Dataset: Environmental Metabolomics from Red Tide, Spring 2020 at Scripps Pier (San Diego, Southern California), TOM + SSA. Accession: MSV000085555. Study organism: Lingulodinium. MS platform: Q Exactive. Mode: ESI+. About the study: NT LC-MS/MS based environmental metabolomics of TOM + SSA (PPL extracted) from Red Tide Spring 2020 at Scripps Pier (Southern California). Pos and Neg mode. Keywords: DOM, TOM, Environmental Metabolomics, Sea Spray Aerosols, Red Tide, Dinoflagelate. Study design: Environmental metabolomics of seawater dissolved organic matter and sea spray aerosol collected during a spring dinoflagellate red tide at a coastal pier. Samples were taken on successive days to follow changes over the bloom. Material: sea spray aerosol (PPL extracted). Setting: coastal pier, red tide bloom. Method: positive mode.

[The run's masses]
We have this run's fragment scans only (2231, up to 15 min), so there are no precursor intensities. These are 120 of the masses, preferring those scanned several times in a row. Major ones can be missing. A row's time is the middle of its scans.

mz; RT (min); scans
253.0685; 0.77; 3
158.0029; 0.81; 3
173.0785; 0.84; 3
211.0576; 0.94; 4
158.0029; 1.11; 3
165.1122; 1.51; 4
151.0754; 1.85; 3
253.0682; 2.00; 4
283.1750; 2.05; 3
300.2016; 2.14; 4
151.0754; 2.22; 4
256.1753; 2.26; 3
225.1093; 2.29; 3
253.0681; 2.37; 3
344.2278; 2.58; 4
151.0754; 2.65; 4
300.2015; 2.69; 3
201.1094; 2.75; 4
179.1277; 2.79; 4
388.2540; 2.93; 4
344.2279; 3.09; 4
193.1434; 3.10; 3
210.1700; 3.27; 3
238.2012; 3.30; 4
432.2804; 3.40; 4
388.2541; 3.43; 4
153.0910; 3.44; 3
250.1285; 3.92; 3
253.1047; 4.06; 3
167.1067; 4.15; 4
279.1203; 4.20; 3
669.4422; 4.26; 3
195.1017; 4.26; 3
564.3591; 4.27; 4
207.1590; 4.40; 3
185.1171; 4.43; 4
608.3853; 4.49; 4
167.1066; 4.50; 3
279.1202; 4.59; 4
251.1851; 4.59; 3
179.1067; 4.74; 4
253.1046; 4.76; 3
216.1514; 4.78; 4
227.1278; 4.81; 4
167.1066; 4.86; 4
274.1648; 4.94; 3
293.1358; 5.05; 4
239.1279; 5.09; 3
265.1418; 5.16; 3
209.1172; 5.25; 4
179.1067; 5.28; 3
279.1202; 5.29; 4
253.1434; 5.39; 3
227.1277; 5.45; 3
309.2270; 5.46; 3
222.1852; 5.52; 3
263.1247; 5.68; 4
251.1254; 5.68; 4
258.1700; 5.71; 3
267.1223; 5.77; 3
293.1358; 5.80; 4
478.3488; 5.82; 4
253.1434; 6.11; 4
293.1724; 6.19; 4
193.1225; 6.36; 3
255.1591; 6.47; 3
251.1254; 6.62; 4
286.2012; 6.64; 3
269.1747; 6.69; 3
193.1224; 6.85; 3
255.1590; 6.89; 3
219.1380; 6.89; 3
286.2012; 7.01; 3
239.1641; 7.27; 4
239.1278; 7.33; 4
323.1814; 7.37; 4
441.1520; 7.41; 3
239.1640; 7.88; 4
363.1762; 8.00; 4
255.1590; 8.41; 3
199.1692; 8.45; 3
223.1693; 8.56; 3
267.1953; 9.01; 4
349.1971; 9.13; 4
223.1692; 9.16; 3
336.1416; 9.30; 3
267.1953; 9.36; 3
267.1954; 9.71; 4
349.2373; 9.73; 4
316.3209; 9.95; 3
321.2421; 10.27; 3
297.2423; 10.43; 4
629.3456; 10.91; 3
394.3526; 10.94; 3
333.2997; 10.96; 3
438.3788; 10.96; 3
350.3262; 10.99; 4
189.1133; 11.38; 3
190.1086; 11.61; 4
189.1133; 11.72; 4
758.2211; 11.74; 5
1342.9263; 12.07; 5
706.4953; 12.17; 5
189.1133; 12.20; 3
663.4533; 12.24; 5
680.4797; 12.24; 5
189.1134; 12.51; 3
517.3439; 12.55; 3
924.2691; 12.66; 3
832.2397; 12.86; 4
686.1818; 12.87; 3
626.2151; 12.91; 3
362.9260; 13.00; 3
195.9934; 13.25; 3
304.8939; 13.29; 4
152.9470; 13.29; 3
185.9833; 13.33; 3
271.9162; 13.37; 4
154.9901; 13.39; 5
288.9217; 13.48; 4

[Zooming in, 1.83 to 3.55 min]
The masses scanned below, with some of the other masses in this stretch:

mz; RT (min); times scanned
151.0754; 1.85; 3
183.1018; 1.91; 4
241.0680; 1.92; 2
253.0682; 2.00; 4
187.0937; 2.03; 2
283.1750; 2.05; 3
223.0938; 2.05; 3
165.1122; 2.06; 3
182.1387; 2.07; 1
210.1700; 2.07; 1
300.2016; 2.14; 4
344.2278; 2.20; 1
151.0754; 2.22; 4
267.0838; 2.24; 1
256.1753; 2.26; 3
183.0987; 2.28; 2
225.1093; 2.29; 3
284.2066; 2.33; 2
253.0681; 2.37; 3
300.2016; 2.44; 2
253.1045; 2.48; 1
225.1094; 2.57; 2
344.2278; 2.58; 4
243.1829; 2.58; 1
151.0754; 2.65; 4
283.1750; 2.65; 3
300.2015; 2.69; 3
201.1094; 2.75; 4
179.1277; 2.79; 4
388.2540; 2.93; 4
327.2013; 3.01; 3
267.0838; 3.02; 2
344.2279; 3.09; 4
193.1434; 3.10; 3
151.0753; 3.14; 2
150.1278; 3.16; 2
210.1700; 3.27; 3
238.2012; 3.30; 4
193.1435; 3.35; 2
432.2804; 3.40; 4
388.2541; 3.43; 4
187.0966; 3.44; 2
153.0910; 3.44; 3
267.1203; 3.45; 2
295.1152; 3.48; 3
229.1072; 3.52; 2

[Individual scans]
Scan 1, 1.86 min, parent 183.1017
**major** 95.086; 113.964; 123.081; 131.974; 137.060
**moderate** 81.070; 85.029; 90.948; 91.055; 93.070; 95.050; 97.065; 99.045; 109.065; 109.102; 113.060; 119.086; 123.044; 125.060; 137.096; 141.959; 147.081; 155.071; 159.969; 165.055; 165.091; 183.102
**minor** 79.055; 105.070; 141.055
C10H15O3+; most likely C10H14O3 as [M+H]+. No structure assigned. Estimated probability 0.78.
Peak assignments: 79.055 = C6H7+; 81.070 = C6H9+; 85.029 = C4H5O2+; 91.055 = C7H7+; 93.070 = C7H9+; 95.050 = C6H7O+; 95.086 = C7H11+; 97.065 = C6H9O+; 99.045 = C5H7O2+; 105.070 = C8H9+; 109.065 = C7H9O+; 109.102 = C8H13+; 113.060 = C6H9O2+; 119.086 = C9H11+; 123.044 = C7H7O2+; 125.060 = C7H9O2+; 137.060 = C8H9O2+; 137.096 = C9H13O+; 141.055 = C7H9O3+; 147.081 = C10H11O+; 155.071 = C8H11O3+; 165.091 = C10H13O2+; 183.102 = C10H15O3+ precursor

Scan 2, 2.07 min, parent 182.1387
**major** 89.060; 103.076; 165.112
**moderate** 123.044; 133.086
[M+NH4]+ of C7H16O4, probably Triethylene glycol monomethyl ether, COCCOCCOCCO. Estimated probability 0.80. Likely class: Organooxygen compounds.
Peak assignments: 89.060 = C4H9O2+; 103.076 = C5H11O2+; 165.112 = C7H17O4+
Chance of each structure for C7H16O4 [M+NH4]+: 0.80 Triethylene glycol monomethyl ether, COCCOCCOCCO; 0.20 other

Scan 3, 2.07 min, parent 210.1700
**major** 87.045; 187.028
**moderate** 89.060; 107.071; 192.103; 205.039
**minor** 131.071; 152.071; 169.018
Small ions: 107.071 C4H11O3+.

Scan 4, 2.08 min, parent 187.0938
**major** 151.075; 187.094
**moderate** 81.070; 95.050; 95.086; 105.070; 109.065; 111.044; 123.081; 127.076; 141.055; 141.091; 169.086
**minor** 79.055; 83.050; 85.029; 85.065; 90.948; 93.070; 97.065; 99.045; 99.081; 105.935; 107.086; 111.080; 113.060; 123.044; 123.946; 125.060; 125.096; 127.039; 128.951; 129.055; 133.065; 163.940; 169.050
Appears at about the same time as scan 2, and together they fit one molecule, C7H16O4, as [M+NH4]+ there and [M+Na]+ here. That would make the ion C7H16NaO4+.

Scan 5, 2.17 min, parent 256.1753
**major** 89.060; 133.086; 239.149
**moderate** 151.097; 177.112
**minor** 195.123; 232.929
C10H22O6, seen as [M+NH4]+; assigned to pentaethylene glycol, OCCOCCOCCOCCOCCO. Estimated probability 0.91. Likely class: Organooxygen compounds.
Peak assignments: 89.060 = C4H9O2+; 151.097 = C6H15O4+; 177.112 = C8H17O4+; 195.123 = C8H19O5+; 239.149 = C10H23O6+
Chance of each structure for C10H22O6 [M+NH4]+: 0.91 pentaethylene glycol, OCCOCCOCCOCCOCCO; 0.09 other

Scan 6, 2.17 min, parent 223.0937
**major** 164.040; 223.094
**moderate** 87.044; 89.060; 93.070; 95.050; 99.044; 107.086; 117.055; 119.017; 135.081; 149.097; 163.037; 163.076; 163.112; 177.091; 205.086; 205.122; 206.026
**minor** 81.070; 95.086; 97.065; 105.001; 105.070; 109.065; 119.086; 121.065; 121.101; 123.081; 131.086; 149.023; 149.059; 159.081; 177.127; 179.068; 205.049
Ion formula probably C10H16NaO4+. A better scan would help confirm this. Estimated probability 0.74.
Peak assignments: 81.070 = C6H9+; 87.044 = C4H7O2+; 89.060 = C4H9O2+; 93.070 = C7H9+; 95.050 = C6H7O+; 95.086 = C7H11+; 97.065 = C6H9O+; 99.044 = C5H7O2+; 105.070 = C8H9+; 107.086 = C8H11+; 109.065 = C7H9O+; 117.055 = C5H9O3+; 119.086 = C9H11+; 121.065 = C8H9O+; 131.086 = C10H11+; 149.059 = C9H9O2+; 149.097 = C10H13O+; 163.037 = C7H8NaO3+; 163.076 = C10H11O2+; 179.068 = C8H12NaO3+; 223.094 = C10H16NaO4+ precursor

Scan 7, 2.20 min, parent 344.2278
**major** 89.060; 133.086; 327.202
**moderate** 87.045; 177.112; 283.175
C14H30O8, seen as [M+NH4]+; assigned to heptaethylene glycol, OCCOCCOCCOCCOCCOCCOCCO. Estimated probability 0.96. Likely class: Organooxygen compounds.
Peak assignments: 87.045 = C4H7O2+; 89.060 = C4H9O2+; 177.112 = C8H17O4+; 327.202 = C14H31O8+
Chance of each structure for C14H30O8 [M+NH4]+: 0.96 heptaethylene glycol, OCCOCCOCCOCCOCCOCCOCCO; 0.04 other

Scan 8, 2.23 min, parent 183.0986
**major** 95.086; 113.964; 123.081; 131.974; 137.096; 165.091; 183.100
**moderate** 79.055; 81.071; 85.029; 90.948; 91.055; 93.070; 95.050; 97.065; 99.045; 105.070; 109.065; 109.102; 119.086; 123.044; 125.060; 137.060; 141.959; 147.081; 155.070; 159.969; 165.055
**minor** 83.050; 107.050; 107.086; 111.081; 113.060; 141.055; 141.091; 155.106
Ion formula C6H11N6O+; adduct and structure open. Much of the strong signal is not assigned to this ion.

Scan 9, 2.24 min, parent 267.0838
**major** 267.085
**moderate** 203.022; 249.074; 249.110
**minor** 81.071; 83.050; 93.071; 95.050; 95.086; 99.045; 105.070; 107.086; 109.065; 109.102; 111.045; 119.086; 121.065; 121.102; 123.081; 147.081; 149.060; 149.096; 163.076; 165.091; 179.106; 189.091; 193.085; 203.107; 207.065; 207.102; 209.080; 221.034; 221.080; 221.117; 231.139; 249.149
C11H16NaO6+; most likely C11H16O6 as [M+Na]+. No structure assigned. Estimated probability 0.79.
Peak assignments: 81.071 = C6H9+; 83.050 = C5H7O+; 93.071 = C7H9+; 95.050 = C6H7O+; 95.086 = C7H11+; 99.045 = C5H7O2+; 105.070 = C8H9+; 107.086 = C8H11+; 109.065 = C7H9O+; 109.102 = C8H13+; 111.045 = C6H7O2+; 119.086 = C9H11+; 121.065 = C8H9O+; 147.081 = C10H11O+; 149.060 = C9H9O2+; 149.096 = C10H13O+; 163.076 = C10H11O2+; 165.091 = C10H13O2+; 207.065 = C11H11O4+; 209.080 = C9H14NaO4+; 249.074 = C11H14NaO5+; 267.085 = C11H16NaO6+ precursor

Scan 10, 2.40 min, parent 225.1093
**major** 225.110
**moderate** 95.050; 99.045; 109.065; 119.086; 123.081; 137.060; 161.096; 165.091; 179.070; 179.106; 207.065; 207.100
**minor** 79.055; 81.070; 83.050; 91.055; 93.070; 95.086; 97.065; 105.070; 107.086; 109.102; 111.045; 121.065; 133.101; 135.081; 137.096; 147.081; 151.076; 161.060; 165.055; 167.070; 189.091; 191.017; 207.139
Ion formula probably C10H18NaO4+. A better scan would help confirm this. Estimated probability 0.76.
Peak assignments: 79.055 = C6H7+; 81.070 = C6H9+; 83.050 = C5H7O+; 91.055 = C7H7+; 93.070 = C7H9+; 95.050 = C6H7O+; 95.086 = C7H11+; 97.065 = C6H9O+; 99.045 = C5H7O2+; 105.070 = C8H9+; 107.086 = C8H11+; 109.065 = C7H9O+; 109.102 = C8H13+; 111.045 = C6H7O2+; 119.086 = C9H11+; 121.065 = C8H9O+; 137.060 = C8H9O2+; 137.096 = C9H13O+; 147.081 = C10H11O+; 151.076 = C9H11O2+; 165.091 = C10H13O2+; 207.100 = C10H16NaO3+; 225.110 = C10H18NaO4+ precursor

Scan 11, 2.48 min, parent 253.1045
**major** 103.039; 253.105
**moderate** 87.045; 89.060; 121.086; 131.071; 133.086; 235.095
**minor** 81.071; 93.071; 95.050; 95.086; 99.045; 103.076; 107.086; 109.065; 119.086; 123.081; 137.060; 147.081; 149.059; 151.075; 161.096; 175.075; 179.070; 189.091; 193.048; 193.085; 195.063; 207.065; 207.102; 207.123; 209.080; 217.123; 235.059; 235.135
C11H18NaO5+; most likely C11H18O5 as [M+Na]+. No structure assigned. Estimated probability 0.75.
Peak assignments: 81.071 = C6H9+; 87.045 = C4H7O2+; 89.060 = C4H9O2+; 93.071 = C7H9+; 95.050 = C6H7O+; 95.086 = C7H11+; 99.045 = C5H7O2+; 103.039 = C4H7O3+; 103.076 = C5H11O2+; 107.086 = C8H11+; 109.065 = C7H9O+; 119.086 = C9H11+; 131.071 = C6H11O3+; 137.060 = C8H9O2+; 147.081 = C10H11O+; 151.075 = C9H11O2+; 161.096 = C11H13O+; 175.075 = C11H11O2+; 179.070 = C10H11O3+; 193.048 = C8H10NaO4+; 195.063 = C8H12NaO4+; 235.095 = C11H16NaO4+; 253.105 = C11H18NaO5+ precursor

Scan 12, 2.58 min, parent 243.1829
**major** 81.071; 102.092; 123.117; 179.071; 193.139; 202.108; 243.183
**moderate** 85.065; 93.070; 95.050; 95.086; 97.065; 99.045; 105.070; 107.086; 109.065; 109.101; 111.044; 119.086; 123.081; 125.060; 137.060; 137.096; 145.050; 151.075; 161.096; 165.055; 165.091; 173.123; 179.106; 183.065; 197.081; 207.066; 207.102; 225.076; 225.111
Small ions: 123.117 C9H15+, 119.086 C9H11+, 109.101 C8H13+, 107.086 C8H11+, 105.070 C8H9+, 102.092 C5H12NO+, 95.086 C7H11+, 93.070 C7H9+, 81.071 C6H9+.

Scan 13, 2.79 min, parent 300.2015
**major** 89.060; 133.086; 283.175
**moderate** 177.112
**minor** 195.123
C12H26O7, seen as [M+NH4]+; assigned to Hexaethylene glycol, OCCOCCOCCOCCOCCOCCO. Estimated probability 0.95.
Peak assignments: 89.060 = C4H9O2+; 195.123 = C8H19O5+; 283.175 = C12H27O7+
Chance of each structure for C12H26O7 [M+NH4]+: 0.95 Hexaethylene glycol, OCCOCCOCCOCCOCCOCCO; 0.05 other

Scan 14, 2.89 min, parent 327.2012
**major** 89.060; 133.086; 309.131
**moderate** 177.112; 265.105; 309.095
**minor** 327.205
[M+H]+ of C14H30O8, probably heptaethylene glycol, OCCOCCOCCOCCOCCOCCOCCO. Estimated probability 0.70. Likely class: Organooxygen compounds.
Peak assignments: 89.060 = C4H9O2+; 177.112 = C8H17O4+; 327.205 = C14H31O8+ precursor
Chance of each structure for C14H30O8 [M+H]+: 0.70 heptaethylene glycol, OCCOCCOCCOCCOCCOCCOCCO; 0.30 other

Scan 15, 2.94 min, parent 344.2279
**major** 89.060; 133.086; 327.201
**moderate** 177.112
Comes out with scan 14, and the two masses fit one molecule, C14H30O8, as [M+H]+ there and [M+NH4]+ here. C14H30O8, seen as [M+NH4]+; assigned to heptaethylene glycol, OCCOCCOCCOCCOCCOCCOCCO. Estimated probability 0.96. Likely class: Organooxygen compounds.
Peak assignments: 89.060 = C4H9O2+; 177.112 = C8H17O4+; 327.201 = C14H31O8+
Chance of each structure for C14H30O8 [M+NH4]+: 0.96 heptaethylene glycol, OCCOCCOCCOCCOCCOCCOCCO; 0.04 other

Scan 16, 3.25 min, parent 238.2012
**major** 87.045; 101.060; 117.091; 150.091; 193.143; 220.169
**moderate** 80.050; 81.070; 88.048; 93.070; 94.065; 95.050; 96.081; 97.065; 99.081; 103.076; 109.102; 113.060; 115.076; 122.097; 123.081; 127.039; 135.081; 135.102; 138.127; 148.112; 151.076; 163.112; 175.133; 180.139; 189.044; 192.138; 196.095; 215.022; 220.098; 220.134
C11H28NO4+; most likely C11H24O4 as [M+NH4]+. No structure assigned. A better scan would help confirm this. Estimated probability 0.76.
Peak assignments: 81.070 = C6H9+; 87.045 = C4H7O2+; 93.070 = C7H9+; 95.050 = C6H7O+; 97.065 = C6H9O+; 99.081 = C6H11O+; 101.060 = C5H9O2+; 103.076 = C5H11O2+; 109.102 = C8H13+; 113.060 = C6H9O2+; 115.076 = C6H11O2+; 117.091 = C6H13O2+; 135.102 = C6H15O3+; 175.133 = C9H19O3+; 193.143 = C9H21O4+

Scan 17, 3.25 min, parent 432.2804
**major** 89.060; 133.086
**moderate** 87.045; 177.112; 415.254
[M+NH4]+ of C18H38O10, probably Nonaethylene glycol, OCCOCCOCCOCCOCCOCCOCCOCCOCCO. Estimated probability 0.88.
Peak assignments: 87.045 = C4H7O2+; 89.060 = C4H9O2+; 177.112 = C8H17O4+; 415.254 = C18H39O10+
Chance of each structure for C18H38O10 [M+NH4]+: 0.88 Nonaethylene glycol, OCCOCCOCCOCCOCCOCCOCCOCCOCCO; 0.12 other

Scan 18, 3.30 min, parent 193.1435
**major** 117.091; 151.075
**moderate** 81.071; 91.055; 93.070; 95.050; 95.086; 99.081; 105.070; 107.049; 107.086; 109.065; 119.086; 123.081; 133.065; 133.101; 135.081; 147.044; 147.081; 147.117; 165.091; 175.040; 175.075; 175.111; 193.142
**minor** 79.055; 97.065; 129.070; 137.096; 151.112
C9H21O4+; most likely C9H20O4 as [M+H]+. No structure assigned. Estimated probability 0.87.
Peak assignments: 79.055 = C6H7+; 81.071 = C6H9+; 91.055 = C7H7+; 93.070 = C7H9+; 95.050 = C6H7O+; 95.086 = C7H11+; 97.065 = C6H9O+; 99.081 = C6H11O+; 105.070 = C8H9+; 107.086 = C8H11+; 109.065 = C7H9O+; 117.091 = C6H13O2+; 193.142 = C9H21O4+ precursor

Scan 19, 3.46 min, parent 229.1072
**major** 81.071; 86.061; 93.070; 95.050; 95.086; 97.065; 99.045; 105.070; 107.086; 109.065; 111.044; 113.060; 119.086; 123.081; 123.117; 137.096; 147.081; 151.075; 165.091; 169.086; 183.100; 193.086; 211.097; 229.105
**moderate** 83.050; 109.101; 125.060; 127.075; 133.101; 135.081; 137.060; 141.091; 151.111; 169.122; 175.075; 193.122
Neutral losses: H2O to 211.097, 2 H2O to 193.086, C2H4O2 to 169.086, CH2O2 + H2O to 165.091. Small ions: 169.122 C10H17O2+, 141.091 C8H13O2+, 137.096 C9H13O+, 127.075 C7H11O2+, 125.060 C7H9O2+, 123.117 C9H15+, 119.086 C9H11+, 113.060 C6H9O2+, 111.044 C6H7O2+, 109.101 C8H13+, 109.065 C7H9O+, 107.086 C8H11+, 105.070 C8H9+, 99.045 C5H7O2+, 97.065 C6H9O+, 95.086 C7H11+, 95.050 C6H7O+, 93.070 C7H9+, 86.061 C4H8NO+, 83.050 C5H7O+, 81.071 C6H9+.

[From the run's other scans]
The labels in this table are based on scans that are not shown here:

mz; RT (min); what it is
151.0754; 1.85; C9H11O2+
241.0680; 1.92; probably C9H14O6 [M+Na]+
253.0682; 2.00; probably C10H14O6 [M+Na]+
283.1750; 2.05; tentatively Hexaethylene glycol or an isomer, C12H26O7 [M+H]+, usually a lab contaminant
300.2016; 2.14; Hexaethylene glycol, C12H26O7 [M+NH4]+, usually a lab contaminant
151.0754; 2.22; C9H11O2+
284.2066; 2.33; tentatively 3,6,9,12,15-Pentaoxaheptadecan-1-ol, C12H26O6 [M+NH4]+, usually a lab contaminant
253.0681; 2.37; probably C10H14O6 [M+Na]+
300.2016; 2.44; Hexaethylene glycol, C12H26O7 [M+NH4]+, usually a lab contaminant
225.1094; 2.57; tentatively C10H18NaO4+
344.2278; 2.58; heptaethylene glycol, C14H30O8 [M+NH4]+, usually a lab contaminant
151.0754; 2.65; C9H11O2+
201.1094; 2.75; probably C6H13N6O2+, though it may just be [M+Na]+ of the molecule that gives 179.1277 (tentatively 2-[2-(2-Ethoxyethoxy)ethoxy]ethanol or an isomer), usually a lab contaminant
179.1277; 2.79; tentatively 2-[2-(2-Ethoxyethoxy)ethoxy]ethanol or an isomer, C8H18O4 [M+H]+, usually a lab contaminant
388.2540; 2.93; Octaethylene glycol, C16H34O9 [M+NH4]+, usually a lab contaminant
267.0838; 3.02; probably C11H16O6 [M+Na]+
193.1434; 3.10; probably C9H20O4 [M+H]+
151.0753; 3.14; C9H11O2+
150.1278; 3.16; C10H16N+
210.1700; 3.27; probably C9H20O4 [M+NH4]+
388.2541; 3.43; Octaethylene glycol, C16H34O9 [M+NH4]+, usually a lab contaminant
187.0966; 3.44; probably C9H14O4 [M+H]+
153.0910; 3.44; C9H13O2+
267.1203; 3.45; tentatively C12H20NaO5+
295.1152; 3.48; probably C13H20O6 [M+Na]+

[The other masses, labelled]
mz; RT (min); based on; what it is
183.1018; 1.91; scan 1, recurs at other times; probably C10H14O3 [M+H]+ (perhaps background, or a peak's tail)
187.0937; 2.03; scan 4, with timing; probably [M+Na]+ of the molecule that gives 182.1387 (likely Triethylene glycol monomethyl ether), usually a lab contaminant
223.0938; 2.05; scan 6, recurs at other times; tentatively C10H16NaO4+ (perhaps background, or a peak's tail)
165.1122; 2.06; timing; probably [M+H]+ of the molecule that gives 182.1387 (likely Triethylene glycol monomethyl ether), usually a lab contaminant
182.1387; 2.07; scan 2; likely Triethylene glycol monomethyl ether, C7H16O4 [M+NH4]+, usually a lab contaminant
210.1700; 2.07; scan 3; unknown
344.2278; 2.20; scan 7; heptaethylene glycol, C14H30O8 [M+NH4]+, usually a lab contaminant
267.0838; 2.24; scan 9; probably C11H16O6 [M+Na]+
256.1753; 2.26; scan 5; pentaethylene glycol, C10H22O6 [M+NH4]+, usually a lab contaminant
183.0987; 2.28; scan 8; probably C6H11N6O+ (the spectrum may be mixed)
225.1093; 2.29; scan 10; tentatively C10H18NaO4+
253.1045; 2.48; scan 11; probably C11H18O5 [M+Na]+
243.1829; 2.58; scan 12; unknown
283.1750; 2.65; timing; probably [M+H]+ of the molecule that gives 300.2015 (Hexaethylene glycol), usually a lab contaminant
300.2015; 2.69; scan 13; Hexaethylene glycol, C12H26O7 [M+NH4]+, usually a lab contaminant
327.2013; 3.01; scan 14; likely heptaethylene glycol, C14H30O8 [M+H]+, usually a lab contaminant
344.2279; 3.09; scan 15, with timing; probably [M+NH4]+ of the molecule that gives 327.2013 (likely heptaethylene glycol), usually a lab contaminant
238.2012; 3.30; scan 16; probably C11H24O4 [M+NH4]+
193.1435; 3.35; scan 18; probably C9H20O4 [M+H]+
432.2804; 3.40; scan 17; likely Nonaethylene glycol, C18H38O10 [M+NH4]+, usually a lab contaminant
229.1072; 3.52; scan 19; unknown

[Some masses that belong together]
- At 2.07 min, 3 masses probably come from one molecule, likely Triethylene glycol monomethyl ether (C7H16O4), usually a lab contaminant: 182.1387 [M+NH4]+, 165.1122 [M+H]+ and 187.0937 [M+Na]+.
- At 2.69 min, 2 masses probably come from one molecule, Hexaethylene glycol (C12H26O7), usually a lab contaminant: 300.2015 [M+NH4]+ and 283.1750 [M+H]+.
- At 3.01 min, 2 masses probably come from one molecule, likely heptaethylene glycol (C14H30O8), usually a lab contaminant: 327.2013 [M+H]+ and 344.2279 [M+NH4]+.